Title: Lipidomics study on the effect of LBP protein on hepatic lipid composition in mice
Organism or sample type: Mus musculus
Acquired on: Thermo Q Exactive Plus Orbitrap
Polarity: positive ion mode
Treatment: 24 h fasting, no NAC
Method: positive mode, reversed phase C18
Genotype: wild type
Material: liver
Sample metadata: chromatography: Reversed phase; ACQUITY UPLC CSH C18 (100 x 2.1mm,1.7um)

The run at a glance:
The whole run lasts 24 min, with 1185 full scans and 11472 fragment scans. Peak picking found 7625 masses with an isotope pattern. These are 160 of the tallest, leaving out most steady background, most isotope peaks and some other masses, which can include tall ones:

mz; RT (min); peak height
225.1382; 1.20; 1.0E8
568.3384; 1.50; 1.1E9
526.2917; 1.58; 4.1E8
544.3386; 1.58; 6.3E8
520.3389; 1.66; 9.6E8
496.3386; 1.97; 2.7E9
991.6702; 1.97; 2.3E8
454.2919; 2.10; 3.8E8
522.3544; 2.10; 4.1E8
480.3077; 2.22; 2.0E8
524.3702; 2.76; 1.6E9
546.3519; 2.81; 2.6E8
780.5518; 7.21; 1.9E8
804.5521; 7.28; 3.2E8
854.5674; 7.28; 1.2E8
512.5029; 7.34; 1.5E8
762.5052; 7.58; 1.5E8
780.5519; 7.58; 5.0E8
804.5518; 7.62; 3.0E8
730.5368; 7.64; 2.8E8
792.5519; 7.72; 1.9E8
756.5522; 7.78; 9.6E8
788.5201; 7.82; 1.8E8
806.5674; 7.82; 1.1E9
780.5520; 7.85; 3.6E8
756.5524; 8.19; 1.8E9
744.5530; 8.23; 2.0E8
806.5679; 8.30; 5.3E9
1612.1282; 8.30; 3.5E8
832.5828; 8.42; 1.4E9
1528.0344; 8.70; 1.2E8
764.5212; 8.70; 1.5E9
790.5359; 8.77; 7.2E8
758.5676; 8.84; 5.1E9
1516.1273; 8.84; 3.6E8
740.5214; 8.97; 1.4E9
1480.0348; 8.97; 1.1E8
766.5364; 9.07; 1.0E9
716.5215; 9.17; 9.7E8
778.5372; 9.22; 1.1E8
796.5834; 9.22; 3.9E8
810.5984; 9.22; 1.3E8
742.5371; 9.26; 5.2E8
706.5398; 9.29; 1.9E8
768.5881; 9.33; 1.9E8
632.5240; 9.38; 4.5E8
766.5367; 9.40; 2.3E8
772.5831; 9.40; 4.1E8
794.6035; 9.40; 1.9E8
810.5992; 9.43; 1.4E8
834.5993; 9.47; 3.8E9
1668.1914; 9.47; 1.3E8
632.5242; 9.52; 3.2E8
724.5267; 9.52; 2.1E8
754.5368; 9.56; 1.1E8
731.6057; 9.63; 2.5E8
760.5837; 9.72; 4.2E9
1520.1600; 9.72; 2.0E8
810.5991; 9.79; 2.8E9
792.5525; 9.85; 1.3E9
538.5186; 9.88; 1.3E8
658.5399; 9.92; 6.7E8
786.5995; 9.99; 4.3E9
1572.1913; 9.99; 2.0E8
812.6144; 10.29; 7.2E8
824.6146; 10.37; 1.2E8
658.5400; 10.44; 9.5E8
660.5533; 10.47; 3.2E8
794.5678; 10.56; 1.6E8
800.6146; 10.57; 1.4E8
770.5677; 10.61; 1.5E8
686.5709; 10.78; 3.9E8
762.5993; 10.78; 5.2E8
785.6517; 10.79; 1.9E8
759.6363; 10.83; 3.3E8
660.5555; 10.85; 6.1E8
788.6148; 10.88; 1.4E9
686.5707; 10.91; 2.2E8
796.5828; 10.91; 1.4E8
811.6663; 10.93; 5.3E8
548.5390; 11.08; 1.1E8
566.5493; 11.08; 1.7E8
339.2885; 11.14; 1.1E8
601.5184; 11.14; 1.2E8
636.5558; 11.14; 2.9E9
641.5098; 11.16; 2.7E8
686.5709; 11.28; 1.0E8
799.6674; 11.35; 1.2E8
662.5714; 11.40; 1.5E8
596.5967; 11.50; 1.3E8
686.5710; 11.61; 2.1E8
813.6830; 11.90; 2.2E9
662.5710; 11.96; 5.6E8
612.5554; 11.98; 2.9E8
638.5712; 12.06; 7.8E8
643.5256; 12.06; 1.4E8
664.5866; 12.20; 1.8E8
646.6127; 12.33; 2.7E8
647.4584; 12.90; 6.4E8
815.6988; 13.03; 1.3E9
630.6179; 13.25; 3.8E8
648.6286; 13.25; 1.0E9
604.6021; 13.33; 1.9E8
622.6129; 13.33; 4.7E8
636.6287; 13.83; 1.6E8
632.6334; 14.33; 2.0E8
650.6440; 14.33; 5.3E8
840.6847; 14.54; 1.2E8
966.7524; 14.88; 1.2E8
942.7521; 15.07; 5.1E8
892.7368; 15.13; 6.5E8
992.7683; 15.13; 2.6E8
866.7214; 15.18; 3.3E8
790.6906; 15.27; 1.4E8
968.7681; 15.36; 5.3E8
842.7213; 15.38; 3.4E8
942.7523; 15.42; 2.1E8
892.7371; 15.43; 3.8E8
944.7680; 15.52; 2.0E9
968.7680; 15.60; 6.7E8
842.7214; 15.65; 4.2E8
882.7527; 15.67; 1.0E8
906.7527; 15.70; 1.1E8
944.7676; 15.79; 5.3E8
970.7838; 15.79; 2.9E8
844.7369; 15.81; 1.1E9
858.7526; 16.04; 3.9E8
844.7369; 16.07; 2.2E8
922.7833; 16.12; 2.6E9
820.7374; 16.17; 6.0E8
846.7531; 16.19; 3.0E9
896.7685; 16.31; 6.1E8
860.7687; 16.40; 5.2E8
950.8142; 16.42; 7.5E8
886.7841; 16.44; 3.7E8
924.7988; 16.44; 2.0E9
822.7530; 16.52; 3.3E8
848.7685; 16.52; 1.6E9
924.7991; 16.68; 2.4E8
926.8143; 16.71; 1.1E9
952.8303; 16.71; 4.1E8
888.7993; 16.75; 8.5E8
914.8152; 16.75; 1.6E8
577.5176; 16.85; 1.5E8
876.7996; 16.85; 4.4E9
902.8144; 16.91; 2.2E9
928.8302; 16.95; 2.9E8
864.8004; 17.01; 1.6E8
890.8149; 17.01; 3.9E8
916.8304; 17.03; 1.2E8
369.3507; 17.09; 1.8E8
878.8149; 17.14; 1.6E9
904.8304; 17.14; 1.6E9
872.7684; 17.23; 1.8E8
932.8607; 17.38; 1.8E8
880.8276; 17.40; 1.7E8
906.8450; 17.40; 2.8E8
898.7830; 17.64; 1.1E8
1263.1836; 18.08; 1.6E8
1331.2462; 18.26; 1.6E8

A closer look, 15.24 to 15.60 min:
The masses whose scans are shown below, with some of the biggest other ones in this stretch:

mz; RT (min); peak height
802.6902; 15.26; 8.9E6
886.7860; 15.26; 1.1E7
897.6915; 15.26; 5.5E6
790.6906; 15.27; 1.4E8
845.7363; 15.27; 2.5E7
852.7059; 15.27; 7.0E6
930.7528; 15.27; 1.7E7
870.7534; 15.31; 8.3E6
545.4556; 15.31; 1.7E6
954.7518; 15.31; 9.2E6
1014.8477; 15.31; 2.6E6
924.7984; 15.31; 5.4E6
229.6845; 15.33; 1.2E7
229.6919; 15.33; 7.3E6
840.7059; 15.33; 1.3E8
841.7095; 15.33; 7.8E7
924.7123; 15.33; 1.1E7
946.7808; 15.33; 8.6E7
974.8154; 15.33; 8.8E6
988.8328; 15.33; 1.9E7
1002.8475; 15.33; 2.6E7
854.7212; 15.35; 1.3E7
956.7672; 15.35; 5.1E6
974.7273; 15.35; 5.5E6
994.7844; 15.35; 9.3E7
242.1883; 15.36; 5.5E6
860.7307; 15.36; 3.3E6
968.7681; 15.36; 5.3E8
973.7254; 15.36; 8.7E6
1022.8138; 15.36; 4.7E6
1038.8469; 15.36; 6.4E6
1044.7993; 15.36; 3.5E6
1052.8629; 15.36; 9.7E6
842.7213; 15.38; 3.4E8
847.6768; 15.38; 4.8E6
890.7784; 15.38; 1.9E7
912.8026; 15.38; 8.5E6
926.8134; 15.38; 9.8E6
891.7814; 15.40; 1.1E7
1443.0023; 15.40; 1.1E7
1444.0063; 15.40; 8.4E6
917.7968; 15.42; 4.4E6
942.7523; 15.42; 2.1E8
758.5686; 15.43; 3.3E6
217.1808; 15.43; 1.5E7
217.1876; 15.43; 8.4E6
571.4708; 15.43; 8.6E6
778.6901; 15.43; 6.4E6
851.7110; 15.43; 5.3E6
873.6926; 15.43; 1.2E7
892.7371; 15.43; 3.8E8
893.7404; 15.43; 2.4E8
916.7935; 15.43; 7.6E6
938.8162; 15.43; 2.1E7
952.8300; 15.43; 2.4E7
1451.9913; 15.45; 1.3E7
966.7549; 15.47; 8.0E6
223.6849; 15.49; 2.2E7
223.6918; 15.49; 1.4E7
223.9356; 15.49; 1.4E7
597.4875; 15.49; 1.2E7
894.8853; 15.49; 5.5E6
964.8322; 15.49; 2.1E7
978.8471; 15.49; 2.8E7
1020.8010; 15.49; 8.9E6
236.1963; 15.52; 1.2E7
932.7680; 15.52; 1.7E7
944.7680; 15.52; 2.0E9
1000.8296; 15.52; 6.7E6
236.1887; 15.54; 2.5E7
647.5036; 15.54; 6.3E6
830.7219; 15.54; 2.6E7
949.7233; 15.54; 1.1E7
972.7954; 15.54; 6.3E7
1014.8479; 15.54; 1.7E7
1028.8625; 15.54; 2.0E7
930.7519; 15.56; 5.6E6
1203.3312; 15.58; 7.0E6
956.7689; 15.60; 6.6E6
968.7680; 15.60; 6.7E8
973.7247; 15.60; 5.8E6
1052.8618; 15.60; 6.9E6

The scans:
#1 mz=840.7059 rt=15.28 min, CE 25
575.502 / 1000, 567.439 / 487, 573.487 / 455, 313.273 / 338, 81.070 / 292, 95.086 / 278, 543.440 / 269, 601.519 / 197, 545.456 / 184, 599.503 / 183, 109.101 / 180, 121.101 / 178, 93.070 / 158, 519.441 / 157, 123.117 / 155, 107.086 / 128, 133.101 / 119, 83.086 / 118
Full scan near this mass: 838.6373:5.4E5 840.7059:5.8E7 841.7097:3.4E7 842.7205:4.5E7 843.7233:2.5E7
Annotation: Lipid: TG 50:6 (C53H90O6, [M+NH4]+). Sum composition; the individual chains are not resolved.
Assigned peaks:
- m/z 601.519 C39H69O4+
- m/z 599.503 C39H67O4+
- m/z 575.502 C37H67O4+
- m/z 573.487 C37H65O4+
- m/z 567.439 C37H59O4+
- m/z 545.456 C35H61O4+
- m/z 543.440 C35H59O4+
- m/z 519.441 C33H59O4+
- m/z 313.273 C19H37O3+
- m/z 133.101 C10H13+
- m/z 123.117 C9H15+
- m/z 121.101 C9H13+
- m/z 109.101 C8H13+
- m/z 107.086 C8H11+
- m/z 95.086 C7H11+
- m/z 93.070 C7H9+
- m/z 83.086 C6H11+
- m/z 81.070 C6H9+

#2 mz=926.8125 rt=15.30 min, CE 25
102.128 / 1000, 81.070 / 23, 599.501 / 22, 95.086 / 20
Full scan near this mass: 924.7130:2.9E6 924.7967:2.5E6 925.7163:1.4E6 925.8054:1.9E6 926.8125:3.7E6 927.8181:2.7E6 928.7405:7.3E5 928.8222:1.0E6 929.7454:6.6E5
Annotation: Best ion formula, uncertain: C59H108NO6+. Estimated probability 0.87. Class: Glycerolipids.

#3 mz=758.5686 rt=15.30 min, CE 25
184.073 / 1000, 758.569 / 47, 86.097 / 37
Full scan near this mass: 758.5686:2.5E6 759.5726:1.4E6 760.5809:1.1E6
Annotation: [M+H]+ of PC 34:2, C42H80NO8P. Estimated probability 0.99.
Assigned peaks:
- m/z 758.569 C42H81NO8P+ (precursor)
- m/z 184.073 C5H15NO4P+

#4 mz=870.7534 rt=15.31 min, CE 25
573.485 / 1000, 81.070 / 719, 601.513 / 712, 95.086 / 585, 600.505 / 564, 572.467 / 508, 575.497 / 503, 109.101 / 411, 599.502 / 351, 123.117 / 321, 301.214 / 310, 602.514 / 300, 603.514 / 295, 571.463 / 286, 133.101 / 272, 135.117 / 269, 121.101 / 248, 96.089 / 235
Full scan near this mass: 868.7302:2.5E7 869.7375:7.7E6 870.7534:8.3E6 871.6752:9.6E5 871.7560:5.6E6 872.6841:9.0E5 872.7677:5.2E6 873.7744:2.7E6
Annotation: Ion formula C55H100NO6+; adduct and structure open. Estimated probability 0.98. Class: Glycerolipids.
Assigned peaks:
- m/z 599.502 C39H67O4+
- m/z 572.467 C36H62NO4+
- m/z 571.463 C36H61NO4+•
- m/z 135.117 C10H15+
- m/z 133.101 C10H13+
- m/z 123.117 C9H15+
- m/z 121.101 C9H13+
- m/z 109.101 C8H13+
- m/z 95.086 C7H11+
- m/z 81.070 C6H9+

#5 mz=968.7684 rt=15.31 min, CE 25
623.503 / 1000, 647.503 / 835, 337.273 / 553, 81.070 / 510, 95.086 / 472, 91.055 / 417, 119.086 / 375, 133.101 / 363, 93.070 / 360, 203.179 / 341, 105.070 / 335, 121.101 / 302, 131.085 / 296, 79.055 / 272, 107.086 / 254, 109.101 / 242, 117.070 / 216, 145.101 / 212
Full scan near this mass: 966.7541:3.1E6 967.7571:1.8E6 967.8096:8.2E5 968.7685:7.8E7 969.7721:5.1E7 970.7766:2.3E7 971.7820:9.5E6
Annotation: Likely formula C63H98O6 ([M+NH4]+, ion C63H102NO6+). Estimated probability 1.00.
Assigned peaks:
- m/z 647.503 C43H67O4+
- m/z 623.503 C41H67O4+
- m/z 203.179 C15H23+
- m/z 145.101 C11H13+
- m/z 133.101 C10H13+
- m/z 131.085 C10H11+
- m/z 121.101 C9H13+
- m/z 119.086 C9H11+
- m/z 117.070 C9H9+
- m/z 109.101 C8H13+
- m/z 107.086 C8H11+
- m/z 105.070 C8H9+
- m/z 95.086 C7H11+
- m/z 93.070 C7H9+
- m/z 91.055 C7H7+
- m/z 81.070 C6H9+
- m/z 79.055 C6H7+

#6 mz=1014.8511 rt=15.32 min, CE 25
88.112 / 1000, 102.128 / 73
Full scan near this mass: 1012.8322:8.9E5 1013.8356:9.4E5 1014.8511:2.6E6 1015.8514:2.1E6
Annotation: By mass alone: 102.128 C6H16N+, 88.112 C5H14N+.

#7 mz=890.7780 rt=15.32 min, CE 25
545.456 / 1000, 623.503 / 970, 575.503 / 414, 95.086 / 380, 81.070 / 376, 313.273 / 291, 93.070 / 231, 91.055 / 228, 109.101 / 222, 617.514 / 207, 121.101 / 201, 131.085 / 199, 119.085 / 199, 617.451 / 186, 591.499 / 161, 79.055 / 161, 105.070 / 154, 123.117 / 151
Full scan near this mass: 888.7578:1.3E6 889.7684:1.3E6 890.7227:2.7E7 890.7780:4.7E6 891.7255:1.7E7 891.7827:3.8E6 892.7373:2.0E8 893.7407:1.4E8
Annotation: Best ion formula, uncertain: C55H104NO7+. The spectrum may be mixed.
Assigned peaks:
- m/z 617.514 C39H69O5+
- m/z 591.499 C37H67O5+
- m/z 575.503 C37H67O4+
- m/z 545.456 C35H61O4+
- m/z 131.085 C10H11+
- m/z 123.117 C9H15+
- m/z 121.101 C9H13+
- m/z 119.085 C9H11+
- m/z 109.101 C8H13+
- m/z 105.070 C8H9+
- m/z 95.086 C7H11+
- m/z 93.070 C7H9+
- m/z 91.055 C7H7+
- m/z 81.070 C6H9+
- m/z 79.055 C6H7+

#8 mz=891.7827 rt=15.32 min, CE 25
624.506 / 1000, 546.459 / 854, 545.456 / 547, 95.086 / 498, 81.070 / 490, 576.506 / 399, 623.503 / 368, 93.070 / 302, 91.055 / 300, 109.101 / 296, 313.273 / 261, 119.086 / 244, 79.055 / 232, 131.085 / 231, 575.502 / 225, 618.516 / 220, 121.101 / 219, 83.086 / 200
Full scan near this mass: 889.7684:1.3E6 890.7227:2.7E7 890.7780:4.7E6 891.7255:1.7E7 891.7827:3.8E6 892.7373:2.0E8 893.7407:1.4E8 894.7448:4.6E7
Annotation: Ion formula C55H104NO7+; adduct and structure open. Estimated probability 0.92. Class: Glycerolipids. The selected precursor is its M+1 isotope peak. The spectrum may be mixed.

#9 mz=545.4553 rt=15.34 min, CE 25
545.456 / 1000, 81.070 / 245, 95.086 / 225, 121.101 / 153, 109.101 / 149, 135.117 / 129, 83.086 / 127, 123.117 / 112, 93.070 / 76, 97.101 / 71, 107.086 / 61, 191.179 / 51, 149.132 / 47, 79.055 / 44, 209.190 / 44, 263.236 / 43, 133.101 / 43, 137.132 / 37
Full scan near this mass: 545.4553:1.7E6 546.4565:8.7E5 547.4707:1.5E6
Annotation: Elutes with scan 1, whose fragments include this mass, so it may be a piece formed before the scan. From this scan alone: Best ion formula, uncertain: C35H61O4+. Estimated probability 0.70.
Assigned peaks:
- m/z 545.456 C35H61O4+ (precursor)
- m/z 209.190 C14H25O+
- m/z 191.179 C14H23+
- m/z 149.132 C11H17+
- m/z 137.132 C10H17+
- m/z 135.117 C10H15+
- m/z 133.101 C10H13+
- m/z 123.117 C9H15+
- m/z 121.101 C9H13+
- m/z 109.101 C8H13+
- m/z 107.086 C8H11+
- m/z 97.101 C7H13+
- m/z 95.086 C7H11+
- m/z 93.070 C7H9+
- m/z 83.086 C6H11+
- m/z 81.070 C6H9+
- m/z 79.055 C6H7+

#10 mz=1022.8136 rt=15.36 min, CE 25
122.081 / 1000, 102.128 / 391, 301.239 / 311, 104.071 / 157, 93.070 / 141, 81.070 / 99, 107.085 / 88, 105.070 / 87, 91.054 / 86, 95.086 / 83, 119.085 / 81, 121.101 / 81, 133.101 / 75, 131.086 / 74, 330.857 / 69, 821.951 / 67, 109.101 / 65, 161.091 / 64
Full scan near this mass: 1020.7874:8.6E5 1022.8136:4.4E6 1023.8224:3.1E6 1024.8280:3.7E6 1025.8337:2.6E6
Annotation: Best ion formula, uncertain: C67H108NO6+. This spectrum alone may not be enough to confirm it. Estimated probability 0.63.
Assigned peaks:
- m/z 301.239 C17H33O4+
- m/z 133.101 C10H13+
- m/z 131.086 C10H11+
- m/z 121.101 C9H13+
- m/z 119.085 C9H11+
- m/z 109.101 C8H13+
- m/z 107.085 C8H11+
- m/z 105.070 C8H9+
- m/z 95.086 C7H11+
- m/z 93.070 C7H9+
- m/z 91.054 C7H7+
- m/z 81.070 C6H9+

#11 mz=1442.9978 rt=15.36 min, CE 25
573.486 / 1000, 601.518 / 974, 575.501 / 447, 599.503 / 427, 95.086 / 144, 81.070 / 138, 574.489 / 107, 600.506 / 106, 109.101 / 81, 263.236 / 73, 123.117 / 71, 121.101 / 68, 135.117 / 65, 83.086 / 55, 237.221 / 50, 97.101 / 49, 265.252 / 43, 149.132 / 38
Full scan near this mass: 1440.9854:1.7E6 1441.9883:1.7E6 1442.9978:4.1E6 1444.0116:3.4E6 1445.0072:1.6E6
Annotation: Ion formula C79H146NO17P2+; adduct and structure open. Much of the strong signal is not assigned to this ion.

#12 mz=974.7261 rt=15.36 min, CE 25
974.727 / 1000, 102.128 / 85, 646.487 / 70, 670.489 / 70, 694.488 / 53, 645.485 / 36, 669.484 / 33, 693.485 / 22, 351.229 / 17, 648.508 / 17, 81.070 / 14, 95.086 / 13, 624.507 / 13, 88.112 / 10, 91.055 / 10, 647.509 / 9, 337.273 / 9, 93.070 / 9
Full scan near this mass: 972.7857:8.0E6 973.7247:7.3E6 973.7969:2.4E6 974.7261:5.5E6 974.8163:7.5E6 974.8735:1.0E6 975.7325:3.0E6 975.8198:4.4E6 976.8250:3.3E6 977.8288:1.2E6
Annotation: Ion formula C63H98NaO6+; adduct and structure open. The selected precursor is its M+1 isotope peak. The spectrum may be mixed.

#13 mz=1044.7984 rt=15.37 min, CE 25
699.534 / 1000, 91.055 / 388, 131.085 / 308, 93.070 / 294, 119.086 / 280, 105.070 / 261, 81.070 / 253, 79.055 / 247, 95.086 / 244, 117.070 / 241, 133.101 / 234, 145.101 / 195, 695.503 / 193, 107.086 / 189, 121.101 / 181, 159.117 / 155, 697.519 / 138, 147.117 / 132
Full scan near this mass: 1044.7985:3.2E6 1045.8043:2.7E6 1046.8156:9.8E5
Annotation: By mass alone: 159.117 C12H15+, 147.117 C11H15+, 145.101 C11H13+, 133.101 C10H13+, 131.085 C10H11+, 121.101 C9H13+, 119.086 C9H11+, 117.070 C9H9+, 107.086 C8H11+, 105.070 C8H9+, 95.086 C7H11+, 93.070 C7H9+, 91.055 C7H7+, 81.070 C6H9+, 79.055 C6H7+.

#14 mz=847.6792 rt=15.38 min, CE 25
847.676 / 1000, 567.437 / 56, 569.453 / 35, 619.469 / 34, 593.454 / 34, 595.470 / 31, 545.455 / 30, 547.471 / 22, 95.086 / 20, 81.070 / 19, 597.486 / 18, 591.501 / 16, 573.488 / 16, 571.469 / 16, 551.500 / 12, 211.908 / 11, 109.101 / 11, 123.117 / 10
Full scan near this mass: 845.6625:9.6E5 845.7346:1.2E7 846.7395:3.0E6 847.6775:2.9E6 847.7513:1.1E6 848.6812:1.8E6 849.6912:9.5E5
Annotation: Likely formula C53H92O6 ([M+Na]+, ion C53H92NaO6+). Estimated probability 0.96.
Assigned peaks:
- m/z 847.676 C53H92NaO6+ (precursor)
- m/z 619.469 C39H64NaO4+
- m/z 597.486 C37H66NaO4+
- m/z 595.470 C37H64NaO4+
- m/z 593.454 C37H62NaO4+
- m/z 591.501 C37H67O5+
- m/z 571.469 C35H64NaO4+
- m/z 569.453 C35H62NaO4+
- m/z 567.437 C35H60NaO4+
- m/z 551.500 C33H68NaO4+
- m/z 123.117 C9H15+
- m/z 109.101 C8H13+
- m/z 95.086 C7H11+
- m/z 81.070 C6H9+

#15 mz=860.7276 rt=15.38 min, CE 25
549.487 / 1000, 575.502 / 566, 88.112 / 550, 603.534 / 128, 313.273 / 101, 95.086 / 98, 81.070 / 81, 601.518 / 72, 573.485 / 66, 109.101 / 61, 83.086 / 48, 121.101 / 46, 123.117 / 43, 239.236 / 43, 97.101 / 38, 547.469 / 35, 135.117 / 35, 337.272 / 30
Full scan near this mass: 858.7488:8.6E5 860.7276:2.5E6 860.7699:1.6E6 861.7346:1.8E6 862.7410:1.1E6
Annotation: By mass alone: 109.101 C8H13+, 95.086 C7H11+, 88.112 C5H14N+, 81.070 C6H9+.

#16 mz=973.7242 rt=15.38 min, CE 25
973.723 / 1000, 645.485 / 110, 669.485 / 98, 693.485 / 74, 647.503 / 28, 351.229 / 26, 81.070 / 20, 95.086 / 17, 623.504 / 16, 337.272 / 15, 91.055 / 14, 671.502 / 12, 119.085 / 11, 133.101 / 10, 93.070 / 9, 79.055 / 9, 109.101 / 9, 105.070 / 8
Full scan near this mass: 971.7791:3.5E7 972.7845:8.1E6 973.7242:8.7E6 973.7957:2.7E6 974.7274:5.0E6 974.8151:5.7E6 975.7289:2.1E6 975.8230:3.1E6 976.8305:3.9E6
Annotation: Appears at about the same time as scan 5, and together they fit one molecule, C63H98O6, as [M+NH4]+ there and [M+Na]+ here. The ion is then C63H98NaO6+.
Assigned peaks:
- m/z 973.723 C63H98NaO6+ (precursor)
- m/z 693.485 C45H66NaO4+
- m/z 671.502 C43H68NaO4+
- m/z 669.485 C43H66NaO4+
- m/z 645.485 C41H66NaO4+
- m/z 351.229 C22H32NaO2+
- m/z 337.272 C19H38NaO3+
- m/z 133.101 C10H13+
- m/z 119.085 C9H11+
- m/z 109.101 C8H13+
- m/z 105.070 C8H9+
- m/z 95.086 C7H11+
- m/z 93.070 C7H9+
- m/z 91.055 C7H7+
- m/z 81.070 C6H9+
- m/z 79.055 C6H7+

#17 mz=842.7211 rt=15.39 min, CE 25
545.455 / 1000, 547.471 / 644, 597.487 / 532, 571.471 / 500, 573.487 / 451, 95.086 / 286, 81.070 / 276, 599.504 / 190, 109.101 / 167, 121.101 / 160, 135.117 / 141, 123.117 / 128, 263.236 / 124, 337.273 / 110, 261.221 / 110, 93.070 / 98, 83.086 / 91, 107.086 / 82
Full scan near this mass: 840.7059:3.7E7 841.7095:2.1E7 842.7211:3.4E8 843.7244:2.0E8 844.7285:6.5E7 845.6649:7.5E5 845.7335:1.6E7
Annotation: Elutes with scan 14, and together they fit one molecule, C53H92O6, as [M+Na]+ there and [M+NH4]+ here. [M+NH4]+ of TG 50:5, C53H92O6 (rule-based lipid annotation).
Assigned peaks:
- m/z 599.504 C39H67O4+
- m/z 597.487 C39H65O4+
- m/z 573.487 C37H65O4+
- m/z 571.471 C37H63O4+
- m/z 547.471 C35H63O4+
- m/z 545.455 C35H61O4+
- m/z 337.273 C21H37O3+
- m/z 263.236 C18H31O+
- m/z 135.117 C10H15+
- m/z 123.117 C9H15+
- m/z 121.101 C9H13+
- m/z 109.101 C8H13+
- m/z 107.086 C8H11+
- m/z 95.086 C7H11+
- m/z 93.070 C7H9+
- m/z 83.086 C6H11+
- m/z 81.070 C6H9+

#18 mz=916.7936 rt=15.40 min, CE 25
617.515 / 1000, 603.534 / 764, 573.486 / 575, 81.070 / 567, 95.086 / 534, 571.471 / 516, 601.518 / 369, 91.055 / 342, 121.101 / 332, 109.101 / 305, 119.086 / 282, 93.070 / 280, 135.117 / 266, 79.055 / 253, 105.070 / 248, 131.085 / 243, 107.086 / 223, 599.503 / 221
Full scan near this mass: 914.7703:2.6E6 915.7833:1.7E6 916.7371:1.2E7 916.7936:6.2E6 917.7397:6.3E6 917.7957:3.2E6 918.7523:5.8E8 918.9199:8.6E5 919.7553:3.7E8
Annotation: Best ion formula, uncertain: C57H106NO7+. The spectrum may be mixed.
Assigned peaks:
- m/z 617.515 C39H69O5+
- m/z 603.534 C39H71O4+
- m/z 601.518 C39H69O4+
- m/z 599.503 C39H67O4+
- m/z 571.471 C37H63O4+
- m/z 135.117 C10H15+
- m/z 131.085 C10H11+
- m/z 121.101 C9H13+
- m/z 119.086 C9H11+
- m/z 109.101 C8H13+
- m/z 107.086 C8H11+
- m/z 105.070 C8H9+
- m/z 95.086 C7H11+
- m/z 93.070 C7H9+
- m/z 91.055 C7H7+
- m/z 81.070 C6H9+
- m/z 79.055 C6H7+

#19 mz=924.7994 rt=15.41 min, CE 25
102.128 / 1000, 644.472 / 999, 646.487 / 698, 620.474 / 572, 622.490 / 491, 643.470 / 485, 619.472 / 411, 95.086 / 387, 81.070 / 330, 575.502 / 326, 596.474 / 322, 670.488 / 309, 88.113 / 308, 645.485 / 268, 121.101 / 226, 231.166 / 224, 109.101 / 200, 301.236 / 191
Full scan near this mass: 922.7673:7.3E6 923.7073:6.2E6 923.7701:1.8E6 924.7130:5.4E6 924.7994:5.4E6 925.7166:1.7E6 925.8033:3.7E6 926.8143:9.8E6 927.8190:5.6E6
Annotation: Best ion formula, uncertain: C59H106NO6+. The spectrum may be mixed.

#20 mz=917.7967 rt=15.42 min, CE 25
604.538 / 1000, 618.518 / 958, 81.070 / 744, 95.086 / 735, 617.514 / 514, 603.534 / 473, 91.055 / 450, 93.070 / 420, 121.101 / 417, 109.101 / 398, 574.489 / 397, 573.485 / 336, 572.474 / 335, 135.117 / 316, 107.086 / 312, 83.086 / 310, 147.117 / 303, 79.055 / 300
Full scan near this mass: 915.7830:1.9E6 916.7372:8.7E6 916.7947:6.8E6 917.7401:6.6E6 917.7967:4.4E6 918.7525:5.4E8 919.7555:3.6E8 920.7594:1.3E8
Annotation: Best ion formula, uncertain: C57H106NO7+. The selected precursor is its M+1 isotope peak. Estimated probability 0.79. The spectrum may be mixed.

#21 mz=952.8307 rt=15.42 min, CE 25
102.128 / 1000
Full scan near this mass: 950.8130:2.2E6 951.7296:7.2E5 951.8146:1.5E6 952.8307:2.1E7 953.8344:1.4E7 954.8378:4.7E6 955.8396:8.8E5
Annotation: Best ion formula, uncertain: C61H110NO6+. This scan alone may not settle the call. Estimated probability 0.90.

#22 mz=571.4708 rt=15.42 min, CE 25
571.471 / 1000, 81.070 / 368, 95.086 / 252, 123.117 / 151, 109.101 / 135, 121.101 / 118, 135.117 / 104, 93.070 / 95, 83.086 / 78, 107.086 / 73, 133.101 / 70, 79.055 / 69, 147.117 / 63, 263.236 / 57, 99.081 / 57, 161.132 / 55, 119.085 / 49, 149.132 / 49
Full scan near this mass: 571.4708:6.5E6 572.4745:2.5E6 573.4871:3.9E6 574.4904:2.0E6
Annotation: Elutes with scan 17, whose fragments include this mass, so it may be a piece broken off in the ion source. Going by this scan only: Ion formula C37H63O4+; adduct and structure open. Estimated probability 0.93. Class: Glycerolipids.
Assigned peaks:
- m/z 571.471 C37H63O4+ (precursor)
- m/z 263.236 C18H31O+
- m/z 161.132 C12H17+
- m/z 149.132 C11H17+
- m/z 147.117 C11H15+
- m/z 135.117 C10H15+
- m/z 133.101 C10H13+
- m/z 123.117 C9H15+
- m/z 121.101 C9H13+
- m/z 119.085 C9H11+
- m/z 109.101 C8H13+
- m/z 107.086 C8H11+
- m/z 99.081 C6H11O+
- m/z 95.086 C7H11+
- m/z 93.070 C7H9+
- m/z 83.086 C6H11+
- m/z 81.070 C6H9+
- m/z 79.055 C6H7+

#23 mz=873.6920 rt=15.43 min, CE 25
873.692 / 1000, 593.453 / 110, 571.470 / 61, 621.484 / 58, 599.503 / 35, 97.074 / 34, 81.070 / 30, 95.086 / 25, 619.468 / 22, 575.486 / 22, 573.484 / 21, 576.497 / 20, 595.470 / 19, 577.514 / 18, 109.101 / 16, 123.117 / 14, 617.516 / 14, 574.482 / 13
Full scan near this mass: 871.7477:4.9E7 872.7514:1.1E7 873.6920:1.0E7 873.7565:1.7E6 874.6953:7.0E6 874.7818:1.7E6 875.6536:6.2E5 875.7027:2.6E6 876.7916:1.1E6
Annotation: Best ion formula, uncertain: C55H94NaO6+.
Assigned peaks:
- m/z 873.692 C55H94NaO6+ (precursor)
- m/z 621.484 C39H66NaO4+
- m/z 619.468 C39H64NaO4+
- m/z 617.516 C39H69O5+
- m/z 595.470 C37H64NaO4+
- m/z 593.453 C37H62NaO4+
- m/z 575.486 C40H63O2+
- m/z 573.484 C35H66NaO4+
- m/z 571.470 C35H64NaO4+
- m/z 123.117 C9H15+
- m/z 109.101 C8H13+
- m/z 95.086 C7H11+
- m/z 81.070 C6H9+

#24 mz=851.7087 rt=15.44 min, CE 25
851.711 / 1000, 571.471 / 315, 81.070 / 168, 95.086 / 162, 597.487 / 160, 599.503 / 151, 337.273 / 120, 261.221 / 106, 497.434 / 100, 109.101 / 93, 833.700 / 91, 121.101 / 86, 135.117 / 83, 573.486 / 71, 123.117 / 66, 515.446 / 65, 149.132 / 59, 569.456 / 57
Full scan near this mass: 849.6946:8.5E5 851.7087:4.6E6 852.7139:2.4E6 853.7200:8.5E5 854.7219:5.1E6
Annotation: Likely formula C55H94O6 ([M+H]+, ion C55H95O6+). Estimated probability 0.89. Class: Glycerolipids.
Assigned peaks:
- m/z 851.711 C55H95O6+ (precursor)
- m/z 833.700 C55H93O5+ loss of H2O
- m/z 599.503 C39H67O4+
- m/z 597.487 C39H65O4+
- m/z 573.486 C37H65O4+
- m/z 571.471 C37H63O4+
- m/z 569.456 C37H61O4+
- m/z 515.446 C34H59O3+
- m/z 497.434 C34H57O2+
- m/z 337.273 C21H37O3+
- m/z 261.221 C18H29O+
- m/z 149.132 C11H17+
- m/z 135.117 C10H15+
- m/z 123.117 C9H15+
- m/z 121.101 C9H13+
- m/z 109.101 C8H13+
- m/z 95.086 C7H11+
- m/z 81.070 C6H9+

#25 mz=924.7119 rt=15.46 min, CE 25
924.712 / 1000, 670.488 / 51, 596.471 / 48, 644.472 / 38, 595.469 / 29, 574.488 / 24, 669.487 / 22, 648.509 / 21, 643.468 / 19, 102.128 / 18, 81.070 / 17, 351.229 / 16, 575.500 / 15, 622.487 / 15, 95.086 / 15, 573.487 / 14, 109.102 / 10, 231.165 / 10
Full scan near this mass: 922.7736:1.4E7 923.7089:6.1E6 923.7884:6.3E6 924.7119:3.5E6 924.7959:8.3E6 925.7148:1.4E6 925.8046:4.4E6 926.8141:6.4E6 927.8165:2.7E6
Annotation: Ion formula C59H96NaO6+; adduct and structure open. The selected precursor is its M+1 isotope peak. The spectrum may be mixed.

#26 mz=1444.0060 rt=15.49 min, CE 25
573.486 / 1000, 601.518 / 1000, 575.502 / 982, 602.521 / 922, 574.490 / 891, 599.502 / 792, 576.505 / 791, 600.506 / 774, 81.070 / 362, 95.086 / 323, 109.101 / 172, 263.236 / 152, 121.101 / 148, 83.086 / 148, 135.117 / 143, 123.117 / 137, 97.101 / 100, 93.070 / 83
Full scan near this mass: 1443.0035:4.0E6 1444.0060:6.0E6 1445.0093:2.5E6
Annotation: Ion formula C79H146NO17P2+; adduct and structure open. The selected precursor is its M+1 isotope peak.

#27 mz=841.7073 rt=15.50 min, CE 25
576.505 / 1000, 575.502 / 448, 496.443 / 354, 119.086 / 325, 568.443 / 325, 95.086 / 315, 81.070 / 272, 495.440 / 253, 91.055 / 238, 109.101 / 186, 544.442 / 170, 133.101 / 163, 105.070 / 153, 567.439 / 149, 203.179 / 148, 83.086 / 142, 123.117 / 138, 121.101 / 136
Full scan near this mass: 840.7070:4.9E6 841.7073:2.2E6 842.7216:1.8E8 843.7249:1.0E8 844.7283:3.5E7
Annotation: Ion formula C53H94NO6+; adduct and structure open. The selected precursor is its M+1 isotope peak. Estimated probability 0.98.

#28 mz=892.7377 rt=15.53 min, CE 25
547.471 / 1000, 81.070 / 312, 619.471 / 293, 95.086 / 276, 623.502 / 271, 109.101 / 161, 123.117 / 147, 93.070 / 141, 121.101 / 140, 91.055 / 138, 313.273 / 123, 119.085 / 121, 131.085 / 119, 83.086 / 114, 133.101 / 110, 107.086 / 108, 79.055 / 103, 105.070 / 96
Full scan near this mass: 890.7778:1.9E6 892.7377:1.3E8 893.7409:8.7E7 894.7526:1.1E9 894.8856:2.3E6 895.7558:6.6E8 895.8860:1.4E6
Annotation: Lipid: TG 54:8 (C57H94O6, [M+NH4]+). Only the total of carbons and double bonds is known.
Assigned peaks:
- m/z 623.502 C41H67O4+
- m/z 619.471 C41H63O4+
- m/z 547.471 C35H63O4+
- m/z 133.101 C10H13+
- m/z 131.085 C10H11+
- m/z 123.117 C9H15+
- m/z 121.101 C9H13+
- m/z 119.085 C9H11+
- m/z 109.101 C8H13+
- m/z 107.086 C8H11+
- m/z 105.070 C8H9+
- m/z 95.086 C7H11+
- m/z 93.070 C7H9+
- m/z 91.055 C7H7+
- m/z 83.086 C6H11+
- m/z 81.070 C6H9+
- m/z 79.055 C6H7+

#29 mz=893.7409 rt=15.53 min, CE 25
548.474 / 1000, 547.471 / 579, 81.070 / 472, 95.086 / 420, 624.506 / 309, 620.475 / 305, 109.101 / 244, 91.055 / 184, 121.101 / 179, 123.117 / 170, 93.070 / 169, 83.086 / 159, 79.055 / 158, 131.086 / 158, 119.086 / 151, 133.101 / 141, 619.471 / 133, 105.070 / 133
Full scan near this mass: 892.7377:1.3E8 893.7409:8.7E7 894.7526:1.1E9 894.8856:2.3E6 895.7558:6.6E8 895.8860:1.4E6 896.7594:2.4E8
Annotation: Ion formula C57H98NO6+; adduct and structure open. Estimated probability 0.97. Class: Glycerolipids. The selected precursor is its M+1 isotope peak.

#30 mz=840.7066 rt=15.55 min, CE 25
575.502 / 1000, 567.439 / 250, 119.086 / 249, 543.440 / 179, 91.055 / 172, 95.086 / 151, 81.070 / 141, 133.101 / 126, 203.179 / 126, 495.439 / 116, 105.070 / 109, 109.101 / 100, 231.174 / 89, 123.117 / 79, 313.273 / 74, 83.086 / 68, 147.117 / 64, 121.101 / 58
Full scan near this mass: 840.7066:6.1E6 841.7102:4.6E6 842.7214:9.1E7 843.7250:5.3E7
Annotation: Lipid: TG 50:6 (C53H90O6, [M+NH4]+).
Assigned peaks:
- m/z 575.502 C37H67O4+
- m/z 543.440 C35H59O4+
- m/z 313.273 C19H37O3+
- m/z 231.174 C16H23O+
- m/z 203.179 C15H23+
- m/z 147.117 C11H15+
- m/z 133.101 C10H13+
- m/z 123.117 C9H15+
- m/z 121.101 C9H13+
- m/z 119.086 C9H11+
- m/z 109.101 C8H13+
- m/z 105.070 C8H9+
- m/z 95.086 C7H11+
- m/z 91.055 C7H7+
- m/z 83.086 C6H11+
- m/z 81.070 C6H9+

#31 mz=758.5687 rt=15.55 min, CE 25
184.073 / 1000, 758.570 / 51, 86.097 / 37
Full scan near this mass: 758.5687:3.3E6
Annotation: [M+H]+ of PC 34:2, C42H80NO8P. Estimated probability 0.99.
Assigned peaks:
- m/z 758.570 C42H81NO8P+ (precursor)
- m/z 184.073 C5H15NO4P+

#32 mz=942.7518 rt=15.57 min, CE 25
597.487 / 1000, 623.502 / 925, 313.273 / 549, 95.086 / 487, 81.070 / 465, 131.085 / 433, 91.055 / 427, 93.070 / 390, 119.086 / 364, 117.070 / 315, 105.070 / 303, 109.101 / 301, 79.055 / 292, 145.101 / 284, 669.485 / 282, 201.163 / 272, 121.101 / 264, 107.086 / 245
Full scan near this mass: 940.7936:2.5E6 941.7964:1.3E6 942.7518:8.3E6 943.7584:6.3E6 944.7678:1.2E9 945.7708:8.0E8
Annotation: Lipid: TG 58:11 (C61H96O6, [M+NH4]+).
Assigned peaks:
- m/z 623.502 C41H67O4+
- m/z 597.487 C39H65O4+
- m/z 201.163 C15H21+
- m/z 145.101 C11H13+
- m/z 131.085 C10H11+
- m/z 121.101 C9H13+
- m/z 119.086 C9H11+
- m/z 117.070 C9H9+
- m/z 109.101 C8H13+
- m/z 107.086 C8H11+
- m/z 105.070 C8H9+
- m/z 95.086 C7H11+
- m/z 93.070 C7H9+
- m/z 91.055 C7H7+
- m/z 81.070 C6H9+
- m/z 79.055 C6H7+

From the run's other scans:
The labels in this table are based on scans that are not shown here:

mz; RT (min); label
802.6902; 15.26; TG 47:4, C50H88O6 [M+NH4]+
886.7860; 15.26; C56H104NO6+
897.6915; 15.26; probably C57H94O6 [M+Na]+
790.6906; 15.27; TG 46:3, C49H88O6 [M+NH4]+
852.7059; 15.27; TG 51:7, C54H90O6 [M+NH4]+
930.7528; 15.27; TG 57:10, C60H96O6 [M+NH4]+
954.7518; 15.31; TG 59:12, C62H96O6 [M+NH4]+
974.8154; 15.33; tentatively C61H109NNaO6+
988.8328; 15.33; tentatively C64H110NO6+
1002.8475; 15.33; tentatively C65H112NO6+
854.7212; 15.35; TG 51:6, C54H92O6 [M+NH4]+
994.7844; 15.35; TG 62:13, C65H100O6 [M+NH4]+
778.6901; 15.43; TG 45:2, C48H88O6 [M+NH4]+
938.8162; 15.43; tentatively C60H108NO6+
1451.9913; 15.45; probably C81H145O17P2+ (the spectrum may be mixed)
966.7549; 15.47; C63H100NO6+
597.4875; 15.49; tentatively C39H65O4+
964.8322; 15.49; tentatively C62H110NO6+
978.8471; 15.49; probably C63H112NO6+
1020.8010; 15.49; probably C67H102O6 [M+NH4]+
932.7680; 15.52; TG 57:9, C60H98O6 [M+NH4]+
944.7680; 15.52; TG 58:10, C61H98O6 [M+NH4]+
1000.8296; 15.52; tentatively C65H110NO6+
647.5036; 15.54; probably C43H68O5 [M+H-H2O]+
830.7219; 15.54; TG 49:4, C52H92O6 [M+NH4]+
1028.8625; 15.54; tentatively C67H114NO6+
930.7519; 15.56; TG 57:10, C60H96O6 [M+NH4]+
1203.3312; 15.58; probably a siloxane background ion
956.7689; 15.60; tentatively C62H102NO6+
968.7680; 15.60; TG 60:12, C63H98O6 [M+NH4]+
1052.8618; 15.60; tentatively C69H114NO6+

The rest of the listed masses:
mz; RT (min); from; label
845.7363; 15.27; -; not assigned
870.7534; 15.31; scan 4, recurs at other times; C55H100NO6+ (perhaps background, or a peak's tail)
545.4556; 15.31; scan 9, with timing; C35H61O4+, probably an in-source fragment of the molecule that gives 840.7059 (TG 50:6)
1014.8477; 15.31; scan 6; not assigned
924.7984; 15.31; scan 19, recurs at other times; tentatively C59H106NO6+ (the spectrum may be mixed) (perhaps background, or a peak's tail)
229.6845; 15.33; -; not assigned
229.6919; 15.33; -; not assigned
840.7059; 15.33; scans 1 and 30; TG 50:6, C53H90O6 [M+NH4]+
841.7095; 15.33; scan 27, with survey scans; probably an isotope peak of 840.7059
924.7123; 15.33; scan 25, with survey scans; probably an isotope peak of 923.7073
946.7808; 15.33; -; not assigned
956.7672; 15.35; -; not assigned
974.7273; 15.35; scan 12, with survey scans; probably an isotope peak of 973.7254
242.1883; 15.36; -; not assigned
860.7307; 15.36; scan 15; not assigned
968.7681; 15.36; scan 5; probably C63H98O6 [M+NH4]+
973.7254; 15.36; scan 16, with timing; probably [M+Na]+ of the molecule that gives 968.7681 (C63H98O6)
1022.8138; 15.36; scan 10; tentatively C67H108NO6+
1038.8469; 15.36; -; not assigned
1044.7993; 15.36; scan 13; not assigned
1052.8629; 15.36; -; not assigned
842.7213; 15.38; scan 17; TG 50:5, C53H92O6 [M+NH4]+
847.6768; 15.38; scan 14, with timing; probably [M+Na]+ of the molecule that gives 842.7213 (TG 50:5)
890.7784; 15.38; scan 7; tentatively C55H104NO7+ (the spectrum may be mixed)
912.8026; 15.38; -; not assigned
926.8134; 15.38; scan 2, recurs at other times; tentatively C59H108NO6+ (perhaps background, or a peak's tail)
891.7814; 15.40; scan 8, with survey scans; probably an isotope peak of 890.7784
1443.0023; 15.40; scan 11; probably C79H146NO17P2+ (the spectrum may be mixed)
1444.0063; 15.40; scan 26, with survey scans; probably an isotope peak of 1443.0023
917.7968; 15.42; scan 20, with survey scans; probably an isotope peak of 916.7935
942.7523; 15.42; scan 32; TG 58:11, C61H96O6 [M+NH4]+
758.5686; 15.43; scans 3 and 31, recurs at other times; PC 34:2, C42H80NO8P [M+H]+ (perhaps background, or a peak's tail)
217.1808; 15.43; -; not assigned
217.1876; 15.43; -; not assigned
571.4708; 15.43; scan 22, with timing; C37H63O4+, probably an in-source fragment of the molecule that gives 842.7213 (TG 50:5)
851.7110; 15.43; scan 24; probably C55H94O6 [M+H]+
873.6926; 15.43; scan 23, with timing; probably [M+Na]+ of the molecule that gives 851.7110 (C55H94O6)
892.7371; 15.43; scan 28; TG 54:8, C57H94O6 [M+NH4]+
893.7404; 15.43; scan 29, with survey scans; probably an isotope peak of 892.7371
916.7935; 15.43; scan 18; tentatively C57H106NO7+ (the spectrum may be mixed)
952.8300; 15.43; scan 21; tentatively C61H110NO6+
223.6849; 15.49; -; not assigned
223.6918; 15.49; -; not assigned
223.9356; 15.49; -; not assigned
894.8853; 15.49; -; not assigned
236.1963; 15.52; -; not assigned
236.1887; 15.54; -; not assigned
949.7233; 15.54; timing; probably [M+Na]+ of the molecule that gives 944.7680 (TG 58:10)
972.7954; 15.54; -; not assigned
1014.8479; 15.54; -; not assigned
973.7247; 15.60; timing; probably [M+Na]+ of the molecule that gives 968.7680 (TG 60:12)

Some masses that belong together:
- At 15.33 min, 2 masses probably come from one molecule, TG 50:6 (C53H90O6): 840.7059 [M+NH4]+ and 545.4556 fragment.
- At 15.36 min, 2 masses probably come from one molecule, C63H98O6: 968.7681 [M+NH4]+ and 973.7254 [M+Na]+.
- At 15.38 min, 3 masses probably come from one molecule, TG 50:5 (C53H92O6): 842.7213 [M+NH4]+, 847.6768 [M+Na]+ and 571.4708 fragment.
- At 15.43 min, 2 masses probably come from one molecule, C55H94O6: 851.7110 [M+H]+ and 873.6926 [M+Na]+.
- At 15.52 min, 2 masses probably come from one molecule, TG 58:10 (C61H98O6): 944.7680 [M+NH4]+ and 949.7233 [M+Na]+.
- At 15.60 min, 2 masses probably come from one molecule, TG 60:12 (C63H98O6): 968.7680 [M+NH4]+ and 973.7247 [M+Na]+.